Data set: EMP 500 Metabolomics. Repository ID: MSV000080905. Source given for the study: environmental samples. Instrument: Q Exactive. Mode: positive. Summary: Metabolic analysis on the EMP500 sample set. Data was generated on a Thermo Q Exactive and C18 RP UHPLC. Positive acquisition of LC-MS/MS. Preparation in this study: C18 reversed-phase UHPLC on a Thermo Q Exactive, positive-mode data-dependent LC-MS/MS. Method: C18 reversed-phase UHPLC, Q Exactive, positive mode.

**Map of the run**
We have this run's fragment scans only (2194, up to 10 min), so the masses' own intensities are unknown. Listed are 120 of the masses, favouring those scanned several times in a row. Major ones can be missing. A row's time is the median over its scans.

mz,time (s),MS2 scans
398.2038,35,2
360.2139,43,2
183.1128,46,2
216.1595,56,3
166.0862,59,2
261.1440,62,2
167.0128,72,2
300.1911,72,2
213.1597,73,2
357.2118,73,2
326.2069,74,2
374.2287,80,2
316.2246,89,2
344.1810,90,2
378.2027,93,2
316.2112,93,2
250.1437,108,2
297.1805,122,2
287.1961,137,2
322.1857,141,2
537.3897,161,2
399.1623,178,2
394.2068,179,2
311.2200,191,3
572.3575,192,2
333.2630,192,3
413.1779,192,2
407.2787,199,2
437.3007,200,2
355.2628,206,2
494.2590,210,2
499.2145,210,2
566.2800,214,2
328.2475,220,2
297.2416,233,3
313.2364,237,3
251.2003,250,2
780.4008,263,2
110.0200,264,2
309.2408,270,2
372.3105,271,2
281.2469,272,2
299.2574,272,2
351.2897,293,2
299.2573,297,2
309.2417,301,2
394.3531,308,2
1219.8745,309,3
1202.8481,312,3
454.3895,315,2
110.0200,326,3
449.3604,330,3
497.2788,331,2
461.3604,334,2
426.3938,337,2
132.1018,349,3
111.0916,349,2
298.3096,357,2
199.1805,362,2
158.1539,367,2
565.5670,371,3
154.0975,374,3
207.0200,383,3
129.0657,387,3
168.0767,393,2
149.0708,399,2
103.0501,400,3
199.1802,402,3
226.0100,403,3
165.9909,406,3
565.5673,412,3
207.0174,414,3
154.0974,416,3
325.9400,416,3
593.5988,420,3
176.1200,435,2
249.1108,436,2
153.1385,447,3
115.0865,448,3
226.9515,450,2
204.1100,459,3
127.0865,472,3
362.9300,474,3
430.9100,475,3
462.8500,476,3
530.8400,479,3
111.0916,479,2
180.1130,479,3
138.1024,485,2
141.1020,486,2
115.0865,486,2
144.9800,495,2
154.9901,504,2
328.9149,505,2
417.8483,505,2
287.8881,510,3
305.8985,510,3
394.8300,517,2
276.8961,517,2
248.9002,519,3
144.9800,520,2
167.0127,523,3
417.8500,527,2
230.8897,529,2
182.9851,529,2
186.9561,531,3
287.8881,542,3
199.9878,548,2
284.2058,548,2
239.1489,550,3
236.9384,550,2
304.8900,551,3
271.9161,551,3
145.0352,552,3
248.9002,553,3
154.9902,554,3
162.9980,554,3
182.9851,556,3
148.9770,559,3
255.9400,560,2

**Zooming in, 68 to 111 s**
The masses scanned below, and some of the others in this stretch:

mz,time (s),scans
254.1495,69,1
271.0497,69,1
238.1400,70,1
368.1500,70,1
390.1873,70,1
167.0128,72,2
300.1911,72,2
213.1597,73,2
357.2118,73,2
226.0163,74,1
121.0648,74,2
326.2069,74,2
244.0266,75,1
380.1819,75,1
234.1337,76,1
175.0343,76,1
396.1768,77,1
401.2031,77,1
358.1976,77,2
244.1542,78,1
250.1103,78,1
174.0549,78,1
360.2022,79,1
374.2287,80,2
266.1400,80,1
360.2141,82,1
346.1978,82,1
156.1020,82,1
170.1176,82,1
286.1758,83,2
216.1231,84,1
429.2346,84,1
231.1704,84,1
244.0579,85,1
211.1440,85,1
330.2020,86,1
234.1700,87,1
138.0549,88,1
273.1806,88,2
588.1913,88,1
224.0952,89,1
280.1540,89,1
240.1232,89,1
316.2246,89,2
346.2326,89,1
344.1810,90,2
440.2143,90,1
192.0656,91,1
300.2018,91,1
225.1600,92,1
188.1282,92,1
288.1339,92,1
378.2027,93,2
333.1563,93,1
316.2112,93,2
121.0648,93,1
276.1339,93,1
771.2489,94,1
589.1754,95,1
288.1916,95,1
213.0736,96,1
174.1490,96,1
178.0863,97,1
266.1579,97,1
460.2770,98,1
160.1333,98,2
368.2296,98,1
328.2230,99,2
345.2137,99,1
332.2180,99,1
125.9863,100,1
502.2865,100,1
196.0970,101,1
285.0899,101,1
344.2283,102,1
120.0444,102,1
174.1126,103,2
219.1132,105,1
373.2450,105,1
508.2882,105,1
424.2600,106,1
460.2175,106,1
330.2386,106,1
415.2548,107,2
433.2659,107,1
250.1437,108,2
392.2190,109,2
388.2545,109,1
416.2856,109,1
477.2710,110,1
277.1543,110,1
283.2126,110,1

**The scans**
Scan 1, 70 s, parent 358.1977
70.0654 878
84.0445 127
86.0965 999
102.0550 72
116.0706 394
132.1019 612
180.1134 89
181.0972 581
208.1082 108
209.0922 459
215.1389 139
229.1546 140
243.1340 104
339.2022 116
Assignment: Likely formula C16H27N3O6 ([M+H]+, ion C16H28N3O6+). Class: Carboxylic acids and derivatives.
Peak formulas, by exact mass: m/z 70.0654 C4H8N+; m/z 84.0445 C4H6NO+; m/z 86.0965 C5H12N+; m/z 102.0550 C4H8NO2+; m/z 116.0706 C5H10NO2+; m/z 132.1019 C6H14NO2+; m/z 180.1134 C9H14N3O+; m/z 181.0972 C9H13N2O2+; m/z 208.1082 C10H14N3O2+; m/z 209.0922 C10H13N2O3+; m/z 215.1389 C10H19N2O3+; m/z 229.1546 C11H21N2O3+; m/z 243.1340 C11H19N2O4+
Possible structures for C16H27N3O6 [M+H]+ (probability): Pro-Glu-Ile, CCC(C)C(NC(=O)C(CCC(=O)O)NC(=O)C1CCCN1)C(=O)O 12%; Glu-Ile-Pro, CCC(C)C(NC(=O)C(N)CCC(=O)O)C(=O)N1CCCC1C(=O)O 3%; not listed 85%

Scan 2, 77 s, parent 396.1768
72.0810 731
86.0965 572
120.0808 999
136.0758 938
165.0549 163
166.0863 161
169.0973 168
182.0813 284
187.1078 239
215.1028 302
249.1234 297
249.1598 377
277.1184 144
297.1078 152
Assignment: Likely formula C18H25N3O7 ([M+H]+, ion C18H26N3O7+). Class: Polypeptides.
Peak formulas, by exact mass: m/z 72.0810 C4H10N+; m/z 86.0965 C5H12N+; m/z 120.0808 C8H10N+; m/z 136.0758 C8H10NO+; m/z 165.0549 C9H9O3+; m/z 166.0863 C9H12NO2+; m/z 169.0973 C8H13N2O2+; m/z 182.0813 C9H12NO3+; m/z 187.1078 C8H15N2O3+; m/z 215.1028 C9H15N2O4+; m/z 249.1234 C13H17N2O3+; m/z 249.1598 C14H21N2O2+; m/z 277.1184 C14H17N2O4+; m/z 297.1078 C13H17N2O6+
Possible structures for C18H25N3O7 [M+H]+ (probability): Val-Asp-Tyr, CC(C)C(N)C(=O)NC(CC(=O)O)C(=O)NC(Cc1ccc(O)cc1)C(=O)O 49%; not listed 51%

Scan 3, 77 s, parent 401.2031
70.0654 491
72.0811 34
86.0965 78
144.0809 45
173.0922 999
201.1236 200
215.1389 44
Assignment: Likely formula C17H28N4O7 ([M+H]+, ion C17H29N4O7+). Class: Polypeptides.
Peak formulas, by exact mass: m/z 70.0654 C4H8N+; m/z 86.0965 C5H12N+; m/z 144.0809 C10H10N+; m/z 173.0922 C7H13N2O3+; m/z 201.1236 C9H17N2O3+; m/z 215.1389 C10H19N2O3+
Possible structures for C17H28N4O7 [M+H]+ (probability): CC(C)CC(N)C(=O)NC(CC(=O)O)C(=O)N1CCCC1C(=O)NCC(=O)O (in silico) 5%; CC(C)CC(NC(=O)C(N)CC(=O)O)C(=O)N1CCCC1C(=O)NCC(=O)O (in silico) 4%; CCC(C)C(NC(=O)C(N)CC(=O)O)C(=O)N1CCCC1C(=O)NCC(=O)O (in silico) 3%; not listed 88%

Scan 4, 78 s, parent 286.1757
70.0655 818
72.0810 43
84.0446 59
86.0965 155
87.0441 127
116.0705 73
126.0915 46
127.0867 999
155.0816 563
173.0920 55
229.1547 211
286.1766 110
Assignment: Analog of diprotin A (CCC(C)C(N)C(=O)N1CCCC1C(=O)NC(C(=O)O)C(C)CC); mass difference -56.0626, -C4H8. (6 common, 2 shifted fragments) So [M+H]+ of C13H23N3O4. The scaffold is a hypothesis.
Peak formulas, by exact mass: m/z 70.0655 C4H8N+; m/z 72.0810 C4H10N+; m/z 84.0446 C4H6NO+; m/z 86.0965 C5H12N+; m/z 116.0705 C5H10NO2+; m/z 127.0867 C6H11N2O+; m/z 155.0816 C7H11N2O2+; m/z 173.0920 C7H13N2O3+; m/z 229.1547 C11H21N2O3+; m/z 286.1766 precursor

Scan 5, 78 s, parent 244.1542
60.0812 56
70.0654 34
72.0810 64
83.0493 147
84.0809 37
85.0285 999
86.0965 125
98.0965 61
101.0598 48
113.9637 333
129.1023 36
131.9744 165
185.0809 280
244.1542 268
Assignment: Lipid: CAR 5:1 (C12H21NO4, [M+H]+).
Peak formulas, by exact mass: m/z 60.0812 C3H10N+; m/z 72.0810 C4H10N+; m/z 83.0493 C5H7O+; m/z 85.0285 C4H5O2+; m/z 86.0965 C5H12N+; m/z 98.0965 C6H12N+; m/z 101.0598 C5H9O2+; m/z 185.0809 C9H13O4+; m/z 244.1542 precursor

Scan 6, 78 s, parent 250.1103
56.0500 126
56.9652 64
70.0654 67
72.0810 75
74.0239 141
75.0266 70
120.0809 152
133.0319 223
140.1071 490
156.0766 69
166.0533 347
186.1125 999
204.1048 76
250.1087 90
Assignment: Likely formula C10H19NO4S ([M+H]+, ion C10H20NO4S+). Class: Carboxylic acids and derivatives.
Peak formulas, by exact mass: m/z 56.0500 C3H6N+; m/z 70.0654 C4H8N+; m/z 72.0810 C4H10N+; m/z 74.0239 C2H4NO2+; m/z 120.0809 C8H10N+; m/z 133.0319 C5H9O2S+; m/z 140.1071 C8H14NO+; m/z 166.0533 C5H12NO3S+; m/z 186.1125 C9H16NO3+; m/z 204.1048 C9H18NO2S+; m/z 250.1087 precursor
Possible structures for C10H19NO4S [M+H]+ (probability): CCCCC(=O)NC(CCS(C)=O)C(=O)O (in silico) 12%; not listed 88%

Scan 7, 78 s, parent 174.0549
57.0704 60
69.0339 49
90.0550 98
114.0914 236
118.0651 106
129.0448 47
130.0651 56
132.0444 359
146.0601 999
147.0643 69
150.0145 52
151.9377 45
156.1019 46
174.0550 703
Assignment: Composition C10H8NO2+; not identified further.
Peak formulas, by exact mass: m/z 69.0339 C4H5O+; m/z 118.0651 C8H8N+; m/z 130.0651 C9H8N+; m/z 132.0444 C8H6NO+; m/z 146.0601 C9H8NO+; m/z 174.0550 precursor
Possible structures (probability): (2-oxo-2,3-dihydro-1H-indol-3-yl)acetic acid, O=C(O)CC1C(O)=Nc2ccccc21 as [M+H-H2O]+ 26%; N-Phenylmaleimide, O=C1C=CC(=O)N1c1ccccc1 as [M+H]+ 4%; not listed 70%

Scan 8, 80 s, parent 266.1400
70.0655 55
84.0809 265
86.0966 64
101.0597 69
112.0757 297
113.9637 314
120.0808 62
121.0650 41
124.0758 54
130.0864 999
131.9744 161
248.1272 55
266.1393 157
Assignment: Ion formula probably C14H20NO4+. This spectrum alone may not be enough to confirm it.
Peak formulas, by exact mass: m/z 70.0655 C4H8N+; m/z 84.0809 C5H10N+; m/z 86.0966 C5H12N+; m/z 101.0597 C5H9O2+; m/z 112.0757 C6H10NO+; m/z 120.0808 C8H10N+; m/z 121.0650 C8H9O+; m/z 124.0758 C7H10NO+; m/z 130.0864 C6H12NO2+; m/z 248.1272 C14H18NO3+; m/z 266.1393 precursor

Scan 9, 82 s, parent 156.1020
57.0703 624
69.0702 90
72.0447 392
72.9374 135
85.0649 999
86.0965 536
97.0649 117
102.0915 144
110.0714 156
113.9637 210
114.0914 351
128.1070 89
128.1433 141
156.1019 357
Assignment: Ion formula probably C8H14NO2+.
Peak formulas, by exact mass: m/z 57.0703 C4H9+; m/z 69.0702 C5H9+; m/z 72.0447 C3H6NO+; m/z 85.0649 C5H9O+; m/z 86.0965 C5H12N+; m/z 97.0649 C6H9O+; m/z 102.0915 C5H12NO+; m/z 114.0914 C6H12NO+; m/z 128.1070 C7H14NO+; m/z 156.1019 precursor

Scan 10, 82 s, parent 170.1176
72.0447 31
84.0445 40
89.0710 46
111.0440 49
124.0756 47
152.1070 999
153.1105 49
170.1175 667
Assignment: Likely formula C9H15NO2 ([M+H]+, ion C9H16NO2+).
Peak formulas, by exact mass: m/z 84.0445 C4H6NO+; m/z 111.0440 C6H7O2+; m/z 124.0756 C7H10NO+; m/z 152.1070 C9H14NO+; m/z 170.1175 precursor

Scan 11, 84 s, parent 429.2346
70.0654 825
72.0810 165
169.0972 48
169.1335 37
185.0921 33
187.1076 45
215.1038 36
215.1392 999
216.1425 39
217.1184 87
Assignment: Likely formula C19H32N4O7 ([M+H]+, ion C19H33N4O7+). Class: Polypeptides.
Peak formulas, by exact mass: m/z 70.0654 C4H8N+; m/z 72.0810 C4H10N+; m/z 169.0972 C8H13N2O2+; m/z 187.1076 C8H15N2O3+; m/z 215.1392 C10H19N2O3+; m/z 217.1184 C9H17N2O4+
Possible structures for C19H32N4O7 [M+H]+ (probability): CC(C)C(N)C(=O)NC(CC(=O)O)C(=O)N1CCCC1C(=O)NC(C(=O)O)C(C)C (in silico) 22%; not listed 78%

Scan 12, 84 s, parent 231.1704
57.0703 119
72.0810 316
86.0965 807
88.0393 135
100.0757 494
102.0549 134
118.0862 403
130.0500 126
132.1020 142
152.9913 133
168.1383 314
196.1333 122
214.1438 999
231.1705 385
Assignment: Likely formula C11H22N2O3 ([M+H]+, ion C11H23N2O3+). Class: Carboxylic acids and derivatives.
Peak formulas, by exact mass: m/z 57.0703 C4H9+; m/z 72.0810 C4H10N+; m/z 86.0965 C5H12N+; m/z 88.0393 C3H6NO2+; m/z 100.0757 C5H10NO+; m/z 102.0549 C4H8NO2+; m/z 118.0862 C5H12NO2+; m/z 130.0500 C5H8NO3+; m/z 132.1020 C6H14NO2+; m/z 168.1383 C10H18NO+; m/z 196.1333 C11H18NO2+; m/z 214.1438 C11H20NO3+; m/z 231.1705 precursor
Possible structures for C11H22N2O3 [M+H]+ (probability): 2-(5-aminopentanoylamino)-4-methylpentanoic acid, CC(C)CC(NC(=O)CCCCN)C(=O)O 36%; not listed 64%

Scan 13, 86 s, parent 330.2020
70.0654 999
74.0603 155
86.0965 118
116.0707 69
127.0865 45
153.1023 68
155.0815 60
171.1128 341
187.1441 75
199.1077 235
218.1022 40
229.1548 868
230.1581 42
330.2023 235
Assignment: Likely formula C15H27N3O5 ([M+H]+, ion C15H28N3O5+).
Peak formulas, by exact mass: m/z 70.0654 C4H8N+; m/z 74.0603 C3H8NO+; m/z 86.0965 C5H12N+; m/z 116.0707 C5H10NO2+; m/z 127.0865 C6H11N2O+; m/z 153.1023 C8H13N2O+; m/z 155.0815 C7H11N2O2+; m/z 171.1128 C8H15N2O2+; m/z 187.1441 C9H19N2O2+; m/z 199.1077 C9H15N2O3+; m/z 218.1022 C9H16NO5+; m/z 229.1548 C11H21N2O3+; m/z 330.2023 precursor
Possible structures for C15H27N3O5 [M+H]+ (probability): Thr-Pro-Ile, CCC(C)C(NC(=O)C1CCCN1C(=O)C(N)C(C)O)C(=O)O 50%; Thr-Pro-Leu, CC(C)CC(NC(=O)C1CCCN1C(=O)C(N)C(C)O)C(=O)O 9%; not listed 41%

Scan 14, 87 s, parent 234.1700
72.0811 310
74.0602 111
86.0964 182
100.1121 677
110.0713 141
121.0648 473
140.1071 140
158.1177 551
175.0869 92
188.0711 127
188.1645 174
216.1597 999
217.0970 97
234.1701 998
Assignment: Likely formula C11H23NO4 ([M+H]+, ion C11H24NO4+).
Peak formulas, by exact mass: m/z 72.0811 C4H10N+; m/z 74.0602 C3H8NO+; m/z 86.0964 C5H12N+; m/z 100.1121 C6H14N+; m/z 121.0648 C8H9O+; m/z 140.1071 C8H14NO+; m/z 158.1177 C8H16NO2+; m/z 188.1645 C10H22NO2+; m/z 216.1597 C11H22NO3+; m/z 234.1701 precursor

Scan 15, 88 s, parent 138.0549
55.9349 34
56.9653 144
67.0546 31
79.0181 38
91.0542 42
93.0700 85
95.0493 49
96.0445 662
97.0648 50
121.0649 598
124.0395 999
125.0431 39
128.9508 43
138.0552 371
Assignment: Composition C7H8NO2+; not identified further. Class: Pyridines and derivatives.
Peak formulas, by exact mass: m/z 95.0493 C6H7O+; m/z 96.0445 C5H6NO+; m/z 124.0395 C6H6NO2+; m/z 138.0552 precursor

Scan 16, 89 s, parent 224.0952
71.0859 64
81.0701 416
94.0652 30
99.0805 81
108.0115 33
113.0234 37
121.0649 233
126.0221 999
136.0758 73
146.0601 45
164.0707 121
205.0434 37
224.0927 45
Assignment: Likely formula C8H17NO4S ([M+H]+, ion C8H18NO4S+). Class: Fatty Acyls.
Peak formulas, by exact mass: m/z 71.0859 C5H11+; m/z 81.0701 C6H9+; m/z 99.0805 C6H11O+; m/z 121.0649 C8H9O+; m/z 126.0221 C2H8NO3S+; m/z 136.0758 C8H10NO+; m/z 224.0927 precursor
Possible structures for C8H17NO4S [M+H]+ (probability): 2-(4-methylpentanoylamino)ethanesulfonic acid, CC(C)CCC(=O)NCCS(=O)(=O)O (in silico) 20%; hexanoyltaurine, CCCCCC(=O)NCCS(=O)(=O)O 8%; not listed 72%

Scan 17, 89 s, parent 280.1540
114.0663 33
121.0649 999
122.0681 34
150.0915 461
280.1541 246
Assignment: Ion formula probably C15H22NO4+. This spectrum alone may not be enough to confirm it.
Peak formulas, by exact mass: m/z 121.0649 C8H9O+; m/z 150.0915 C9H12NO+; m/z 280.1541 precursor

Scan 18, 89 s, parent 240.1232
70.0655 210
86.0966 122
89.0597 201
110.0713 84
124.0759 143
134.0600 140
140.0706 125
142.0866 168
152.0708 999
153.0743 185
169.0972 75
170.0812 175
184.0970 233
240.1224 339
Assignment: Likely formula C12H17NO4 ([M+H]+, ion C12H18NO4+).
Peak formulas, by exact mass: m/z 70.0655 C4H8N+; m/z 86.0966 C5H12N+; m/z 89.0597 C4H9O2+; m/z 124.0759 C7H10NO+; m/z 134.0600 C8H8NO+; m/z 140.0706 C7H10NO2+; m/z 142.0866 C7H12NO2+; m/z 152.0708 C8H10NO2+; m/z 170.0812 C8H12NO3+; m/z 184.0970 C9H14NO3+; m/z 240.1224 precursor
Possible structures for C12H17NO4 [M+H]+ (probability): CCCC(=O)OCc1cnc(C)c(O)c1CO (in silico) 20%; not listed 80%

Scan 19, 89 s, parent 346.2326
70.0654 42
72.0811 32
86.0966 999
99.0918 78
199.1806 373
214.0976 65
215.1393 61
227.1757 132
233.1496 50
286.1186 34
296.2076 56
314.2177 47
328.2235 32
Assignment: Likely formula C16H31N3O5 ([M+H]+, ion C16H32N3O5+). Class: Polypeptides.
Peak formulas, by exact mass: m/z 70.0654 C4H8N+; m/z 86.0966 C5H12N+; m/z 99.0918 C5H11N2+; m/z 199.1806 C11H23N2O+; m/z 215.1393 C10H19N2O3+; m/z 227.1757 C12H23N2O2+; m/z 233.1496 C10H21N2O4+

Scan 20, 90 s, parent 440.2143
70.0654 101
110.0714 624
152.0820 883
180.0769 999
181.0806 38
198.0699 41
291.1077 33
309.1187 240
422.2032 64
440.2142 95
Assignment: Ion formula probably C19H30N5O7+. Class: Polypeptides.
Peak formulas, by exact mass: m/z 70.0654 C4H8N+; m/z 110.0714 C5H8N3+; m/z 152.0820 C7H10N3O+; m/z 180.0769 C8H10N3O2+; m/z 309.1187 C13H17N4O5+; m/z 422.2032 C19H28N5O6+; m/z 440.2142 precursor

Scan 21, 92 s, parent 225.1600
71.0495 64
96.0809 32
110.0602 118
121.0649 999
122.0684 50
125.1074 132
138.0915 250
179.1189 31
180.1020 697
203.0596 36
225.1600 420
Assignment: Composition C12H21N2O2+; not identified further. Class: Phenols.
Peak formulas, by exact mass: m/z 71.0495 C4H7O+; m/z 110.0602 C6H8NO+; m/z 121.0649 C8H9O+; m/z 125.1074 C7H13N2+; m/z 138.0915 C8H12NO+; m/z 180.1020 C10H14NO2+; m/z 225.1600 precursor

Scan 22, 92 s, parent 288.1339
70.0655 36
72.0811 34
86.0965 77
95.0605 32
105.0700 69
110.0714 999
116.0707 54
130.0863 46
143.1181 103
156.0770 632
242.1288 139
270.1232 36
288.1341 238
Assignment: Composition C15H18N3O3+; not identified further. Class: Carboxylic acids and derivatives.
Peak formulas, by exact mass: m/z 86.0965 C5H12N+; m/z 105.0700 C8H9+; m/z 110.0714 C5H8N3+; m/z 116.0707 C5H10NO2+; m/z 130.0863 C6H12NO2+; m/z 156.0770 C6H10N3O2+; m/z 242.1288 C14H16N3O+; m/z 288.1341 precursor

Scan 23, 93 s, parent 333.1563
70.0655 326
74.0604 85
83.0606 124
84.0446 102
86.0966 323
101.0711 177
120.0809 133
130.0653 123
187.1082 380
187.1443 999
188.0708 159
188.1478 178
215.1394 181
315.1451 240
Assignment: Composition C16H21N4O4+; not identified further. Class: Carboxylic acids and derivatives.
Peak formulas, by exact mass: m/z 70.0655 C4H8N+; m/z 74.0604 C3H8NO+; m/z 83.0606 C4H7N2+; m/z 84.0446 C4H6NO+; m/z 86.0966 C5H12N+; m/z 101.0711 C4H9N2O+; m/z 120.0809 C8H10N+; m/z 130.0653 C9H8N+; m/z 187.1082 C8H15N2O3+; m/z 188.0708 C11H10NO2+; m/z 315.1451 C16H19N4O3+

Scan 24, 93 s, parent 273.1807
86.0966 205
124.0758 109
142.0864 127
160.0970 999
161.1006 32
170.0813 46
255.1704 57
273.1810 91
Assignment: Likely formula C13H24N2O4 ([M+H]+, ion C13H25N2O4+). Class: Carboxylic acids and derivatives.
Peak formulas, by exact mass: m/z 86.0966 C5H12N+; m/z 124.0758 C7H10NO+; m/z 142.0864 C7H12NO2+; m/z 160.0970 C7H14NO3+; m/z 170.0813 C8H12NO3+; m/z 255.1704 C13H23N2O3+; m/z 273.1810 precursor
Possible structures for C13H24N2O4 [M+H]+ (probability): CC(C)CC(N)C(=O)N1CCCC1C(O)CC(=O)O (in silico) 14%; CCC(C)C(N)C(=O)N1CCCC1C(O)CC(=O)O (in silico) 5%; not listed 81%

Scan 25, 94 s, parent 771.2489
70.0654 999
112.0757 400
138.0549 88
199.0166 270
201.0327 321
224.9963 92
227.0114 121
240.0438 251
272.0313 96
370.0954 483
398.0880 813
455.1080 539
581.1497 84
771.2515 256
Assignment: By mass alone: 70.0654 C4H8N+. Commonly read as 70.0654 (proline immonium), though other structures fit.

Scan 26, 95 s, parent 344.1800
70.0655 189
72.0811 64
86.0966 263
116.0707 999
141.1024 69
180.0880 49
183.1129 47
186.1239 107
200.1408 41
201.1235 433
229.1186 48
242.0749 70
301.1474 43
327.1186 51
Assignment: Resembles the [M+H]+ spectrum of Valylproline (CC(C)C(N)C(=O)N1CCCC1C(=O)O, m/z 215.1390); the precursor differs by +C5H7NO3. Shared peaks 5, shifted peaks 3. Formula C15H25N3O6, [M+H]+. The scaffold is a hypothesis.
Peak formulas, by exact mass: m/z 70.0655 C4H8N+; m/z 72.0811 C4H10N+; m/z 86.0966 C5H12N+; m/z 116.0707 C5H10NO2+; m/z 201.1235 C9H17N2O3+

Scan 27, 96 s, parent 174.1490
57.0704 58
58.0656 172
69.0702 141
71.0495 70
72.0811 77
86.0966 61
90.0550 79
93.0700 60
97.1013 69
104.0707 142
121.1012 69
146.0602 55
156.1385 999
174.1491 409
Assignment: Likely formula C9H19NO2 ([M+H]+, ion C9H20NO2+).
Peak formulas, by exact mass: m/z 57.0704 C4H9+; m/z 58.0656 C3H8N+; m/z 69.0702 C5H9+; m/z 71.0495 C4H7O+; m/z 72.0811 C4H10N+; m/z 86.0966 C5H12N+; m/z 90.0550 C3H8NO2+; m/z 93.0700 C7H9+; m/z 97.1013 C7H13+; m/z 104.0707 C4H10NO2+; m/z 121.1012 C9H13+; m/z 156.1385 C9H18NO+; m/z 174.1491 precursor
Possible structures for C9H19NO2 [M+H]+ (probability): 9-aminononanoic acid, NCCCCCCCCC(=O)O 11%; not listed 89%

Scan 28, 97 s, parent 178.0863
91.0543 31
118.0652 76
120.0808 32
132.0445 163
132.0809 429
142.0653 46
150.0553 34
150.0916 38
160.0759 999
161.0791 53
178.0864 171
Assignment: Composition C10H12NO2+; not identified further.
Peak formulas, by exact mass: m/z 118.0652 C8H8N+; m/z 132.0445 C8H6NO+; m/z 132.0809 C9H10N+; m/z 142.0653 C10H8N+; m/z 160.0759 C10H10NO+; m/z 178.0864 precursor

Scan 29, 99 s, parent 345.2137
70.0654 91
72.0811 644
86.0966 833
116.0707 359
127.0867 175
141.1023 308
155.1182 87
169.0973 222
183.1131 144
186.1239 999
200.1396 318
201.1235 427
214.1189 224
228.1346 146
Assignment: Likely formula C15H28N4O5 ([M+H]+, ion C15H29N4O5+).
Peak formulas, by exact mass: m/z 70.0654 C4H8N+; m/z 72.0811 C4H10N+; m/z 86.0966 C5H12N+; m/z 116.0707 C5H10NO2+; m/z 127.0867 C6H11N2O+; m/z 141.1023 C7H13N2O+; m/z 155.1182 C8H15N2O+; m/z 169.0973 C8H13N2O2+; m/z 183.1131 C9H15N2O2+; m/z 186.1239 C8H16N3O2+; m/z 200.1396 C9H18N3O2+; m/z 201.1235 C9H17N2O3+; m/z 214.1189 C9H16N3O3+; m/z 228.1346 C10H18N3O3+

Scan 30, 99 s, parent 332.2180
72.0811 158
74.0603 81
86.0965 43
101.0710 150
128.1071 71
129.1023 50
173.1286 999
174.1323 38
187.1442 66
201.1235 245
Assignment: Likely formula C15H29N3O5 ([M+H]+, ion C15H30N3O5+).
Peak formulas, by exact mass: m/z 72.0811 C4H10N+; m/z 74.0603 C3H8NO+; m/z 86.0965 C5H12N+; m/z 101.0710 C4H9N2O+; m/z 128.1071 C7H14NO+; m/z 129.1023 C6H13N2O+; m/z 173.1286 C8H17N2O2+; m/z 187.1442 C9H19N2O2+; m/z 201.1235 C9H17N2O3+
Possible structures for C15H29N3O5 [M+H]+ (probability): Thr-Val-Leu, CC(C)CC(NC(=O)C(NC(=O)C(N)C(C)O)C(C)C)C(=O)O 20%; Thr-Val-Ile, CCC(C)C(NC(=O)C(NC(=O)C(N)C(C)O)C(C)C)C(=O)O 14%; not listed 66%

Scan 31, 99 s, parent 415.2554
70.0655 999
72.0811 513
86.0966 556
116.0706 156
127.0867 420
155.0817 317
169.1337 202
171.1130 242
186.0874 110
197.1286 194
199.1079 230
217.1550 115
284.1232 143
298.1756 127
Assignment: Likely formula C19H34N4O6 ([M+H]+, ion C19H35N4O6+). Class: Polypeptides.
Peak formulas, by exact mass: m/z 70.0655 C4H8N+; m/z 72.0811 C4H10N+; m/z 86.0966 C5H12N+; m/z 116.0706 C5H10NO2+; m/z 127.0867 C6H11N2O+; m/z 155.0817 C7H11N2O2+; m/z 169.1337 C9H17N2O+; m/z 171.1130 C8H15N2O2+; m/z 186.0874 C7H12N3O3+; m/z 197.1286 C10H17N2O2+; m/z 199.1079 C9H15N2O3+; m/z 217.1550 C10H21N2O3+; m/z 284.1232 C12H18N3O5+; m/z 298.1756 C14H24N3O4+
Possible structures for C19H34N4O6 [M+H]+ (probability): CCC(NC(=O)C(NC(=O)C(NC(=O)C1CCCN1)C(C)O)C(C)CC)C(=O)O (in silico) 9%; CCC(C)C(NC(=O)C(C)(C)NC(=O)C(NC(=O)C1CCCN1)C(C)O)C(=O)O (in silico) 5%; not listed 86%

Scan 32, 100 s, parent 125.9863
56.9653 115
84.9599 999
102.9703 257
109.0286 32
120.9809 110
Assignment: Probably not a sample metabolite as such: calcium adduct ion, CaC3H4NO2+.

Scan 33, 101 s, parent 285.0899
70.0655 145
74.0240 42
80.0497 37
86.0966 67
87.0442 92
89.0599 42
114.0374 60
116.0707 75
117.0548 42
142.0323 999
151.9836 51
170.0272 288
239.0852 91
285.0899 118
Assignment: Likely formula C12H16N2O4S ([M+H]+, ion C12H17N2O4S+).
Peak formulas, by exact mass: m/z 70.0655 C4H8N+; m/z 74.0240 C2H4NO2+; m/z 86.0966 C5H12N+; m/z 87.0442 C4H7O2+; m/z 89.0599 C4H9O2+; m/z 114.0374 C5H8NS+; m/z 116.0707 C5H10NO2+; m/z 117.0548 C5H9O3+; m/z 142.0323 C6H8NOS+; m/z 170.0272 C7H8NO2S+; m/z 239.0852 C11H15N2O2S+; m/z 285.0899 precursor

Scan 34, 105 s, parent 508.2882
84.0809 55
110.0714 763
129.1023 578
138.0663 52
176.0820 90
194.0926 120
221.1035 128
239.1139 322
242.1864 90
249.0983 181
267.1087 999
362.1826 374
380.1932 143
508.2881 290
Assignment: Ion formula probably C23H38N7O6+.
Peak formulas, by exact mass: m/z 84.0809 C5H10N+; m/z 110.0714 C5H8N3+; m/z 129.1023 C6H13N2O+; m/z 138.0663 C6H8N3O+; m/z 176.0820 C9H10N3O+; m/z 194.0926 C9H12N3O2+; m/z 221.1035 C10H13N4O2+; m/z 239.1139 C10H15N4O3+; m/z 242.1864 C12H24N3O2+; m/z 249.0983 C11H13N4O3+; m/z 267.1087 C11H15N4O4+; m/z 362.1826 C17H24N5O4+; m/z 380.1932 C17H26N5O5+; m/z 508.2881 precursor

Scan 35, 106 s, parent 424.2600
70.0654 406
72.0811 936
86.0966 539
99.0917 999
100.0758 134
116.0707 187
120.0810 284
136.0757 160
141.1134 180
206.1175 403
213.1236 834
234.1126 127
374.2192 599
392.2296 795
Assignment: By mass alone: 120.0810 C8H10N+, 116.0707 C5H10NO2+, 99.0917 C5H11N2+, 86.0966 C5H12N+, 72.0811 C4H10N+, 70.0654 C4H8N+. Commonly read as 120.0810 (phenylalanine immonium), 86.0966 (leucine or isoleucine immonium), 70.0654 (proline immonium), though other structures fit. Tentative formulas, best first: C25H34N3O3+, score 0.09.

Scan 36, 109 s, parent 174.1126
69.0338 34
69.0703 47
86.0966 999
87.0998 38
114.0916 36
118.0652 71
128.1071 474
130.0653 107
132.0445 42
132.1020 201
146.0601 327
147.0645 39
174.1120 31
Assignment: Tentatively N-acetyl-l-leucine, CC(=O)NC(CC(C)C)C(=O)O or a related isomer (C8H15NO3, [M+H]+). Class: Carboxylic acids and derivatives.
Peak formulas, by exact mass: m/z 69.0703 C5H9+; m/z 86.0966 C5H12N+; m/z 128.1071 C7H14NO+; m/z 132.1020 C6H14NO2+; m/z 174.1120 precursor

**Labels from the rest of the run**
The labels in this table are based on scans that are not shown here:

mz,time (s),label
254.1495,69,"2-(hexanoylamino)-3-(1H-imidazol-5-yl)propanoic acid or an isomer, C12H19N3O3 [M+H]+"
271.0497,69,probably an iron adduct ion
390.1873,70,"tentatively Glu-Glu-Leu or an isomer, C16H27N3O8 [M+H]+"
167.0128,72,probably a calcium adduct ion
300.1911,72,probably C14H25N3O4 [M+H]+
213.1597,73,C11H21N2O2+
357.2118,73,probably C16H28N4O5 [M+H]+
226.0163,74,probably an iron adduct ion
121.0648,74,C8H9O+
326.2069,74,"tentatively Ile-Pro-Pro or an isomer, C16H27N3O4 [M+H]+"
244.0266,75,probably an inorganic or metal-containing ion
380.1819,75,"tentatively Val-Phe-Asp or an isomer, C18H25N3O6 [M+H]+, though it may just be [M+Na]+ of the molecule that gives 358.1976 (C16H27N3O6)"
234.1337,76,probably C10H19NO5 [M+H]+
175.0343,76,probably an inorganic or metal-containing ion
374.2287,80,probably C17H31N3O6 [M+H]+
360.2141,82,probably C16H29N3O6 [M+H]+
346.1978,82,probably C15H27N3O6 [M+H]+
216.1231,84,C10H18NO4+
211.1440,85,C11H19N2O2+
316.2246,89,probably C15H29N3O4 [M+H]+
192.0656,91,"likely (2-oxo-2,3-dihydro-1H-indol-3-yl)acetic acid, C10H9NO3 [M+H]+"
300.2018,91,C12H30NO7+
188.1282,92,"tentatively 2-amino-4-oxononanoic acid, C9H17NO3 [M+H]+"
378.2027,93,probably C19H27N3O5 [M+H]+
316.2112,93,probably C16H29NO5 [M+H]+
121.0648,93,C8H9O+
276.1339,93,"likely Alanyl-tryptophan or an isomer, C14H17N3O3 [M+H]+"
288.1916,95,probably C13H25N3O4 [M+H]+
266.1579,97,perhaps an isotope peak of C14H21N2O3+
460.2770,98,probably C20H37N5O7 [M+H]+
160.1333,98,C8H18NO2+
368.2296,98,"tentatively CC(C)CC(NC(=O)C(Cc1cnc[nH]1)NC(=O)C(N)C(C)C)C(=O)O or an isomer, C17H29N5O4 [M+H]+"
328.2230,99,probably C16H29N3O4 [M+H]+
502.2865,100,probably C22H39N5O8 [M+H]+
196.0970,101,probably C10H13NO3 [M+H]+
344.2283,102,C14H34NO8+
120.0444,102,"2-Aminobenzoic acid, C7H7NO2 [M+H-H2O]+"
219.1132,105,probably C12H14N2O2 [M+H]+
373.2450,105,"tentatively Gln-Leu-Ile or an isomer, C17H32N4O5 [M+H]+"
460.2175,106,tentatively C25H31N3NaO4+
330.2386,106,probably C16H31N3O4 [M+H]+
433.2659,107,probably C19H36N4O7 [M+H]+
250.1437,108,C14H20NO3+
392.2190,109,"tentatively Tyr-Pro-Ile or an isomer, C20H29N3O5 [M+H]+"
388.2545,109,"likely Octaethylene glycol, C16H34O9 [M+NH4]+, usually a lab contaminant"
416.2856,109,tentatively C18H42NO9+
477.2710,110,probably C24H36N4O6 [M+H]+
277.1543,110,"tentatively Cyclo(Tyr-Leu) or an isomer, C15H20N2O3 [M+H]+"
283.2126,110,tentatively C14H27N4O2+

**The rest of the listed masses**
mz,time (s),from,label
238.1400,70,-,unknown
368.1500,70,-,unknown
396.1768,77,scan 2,probably C18H25N3O7 [M+H]+
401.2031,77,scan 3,probably C17H28N4O7 [M+H]+
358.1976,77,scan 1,probably C16H27N3O6 [M+H]+
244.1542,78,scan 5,"CAR 5:1, C12H21NO4 [M+H]+"
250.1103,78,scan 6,probably C10H19NO4S [M+H]+
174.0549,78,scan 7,C10H8NO2+
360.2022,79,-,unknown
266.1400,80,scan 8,tentatively C14H20NO4+
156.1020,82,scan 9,tentatively C8H14NO2+
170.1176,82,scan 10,probably C9H15NO2 [M+H]+
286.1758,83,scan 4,probably C13H23N3O4 [M+H]+
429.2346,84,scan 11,probably C19H32N4O7 [M+H]+
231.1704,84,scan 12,probably C11H22N2O3 [M+H]+
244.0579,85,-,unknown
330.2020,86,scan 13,probably C15H27N3O5 [M+H]+
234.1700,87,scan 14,probably C11H23NO4 [M+H]+
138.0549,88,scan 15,C7H8NO2+
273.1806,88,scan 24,probably C13H24N2O4 [M+H]+
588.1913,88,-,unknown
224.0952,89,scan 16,probably C8H17NO4S [M+H]+
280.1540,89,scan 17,tentatively C15H22NO4+
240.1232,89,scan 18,probably C12H17NO4 [M+H]+
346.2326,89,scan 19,probably C16H31N3O5 [M+H]+
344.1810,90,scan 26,probably C15H25N3O6 [M+H]+
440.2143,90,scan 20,tentatively C19H30N5O7+
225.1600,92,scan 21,C12H21N2O2+
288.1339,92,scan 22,C15H18N3O3+
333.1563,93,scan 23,C16H21N4O4+
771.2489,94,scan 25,unknown
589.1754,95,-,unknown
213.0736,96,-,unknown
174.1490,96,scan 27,probably C9H19NO2 [M+H]+
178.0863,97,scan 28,C10H12NO2+
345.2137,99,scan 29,probably C15H28N4O5 [M+H]+
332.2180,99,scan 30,probably C15H29N3O5 [M+H]+
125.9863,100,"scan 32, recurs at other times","probably a calcium adduct ion (perhaps background, or a peak's tail)"
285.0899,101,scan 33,probably C12H16N2O4S [M+H]+
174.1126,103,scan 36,"tentatively N-acetyl-l-leucine or an isomer, C8H15NO3 [M+H]+"
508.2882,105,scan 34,tentatively C23H38N7O6+
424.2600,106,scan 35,unknown
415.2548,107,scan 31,probably C19H34N4O6 [M+H]+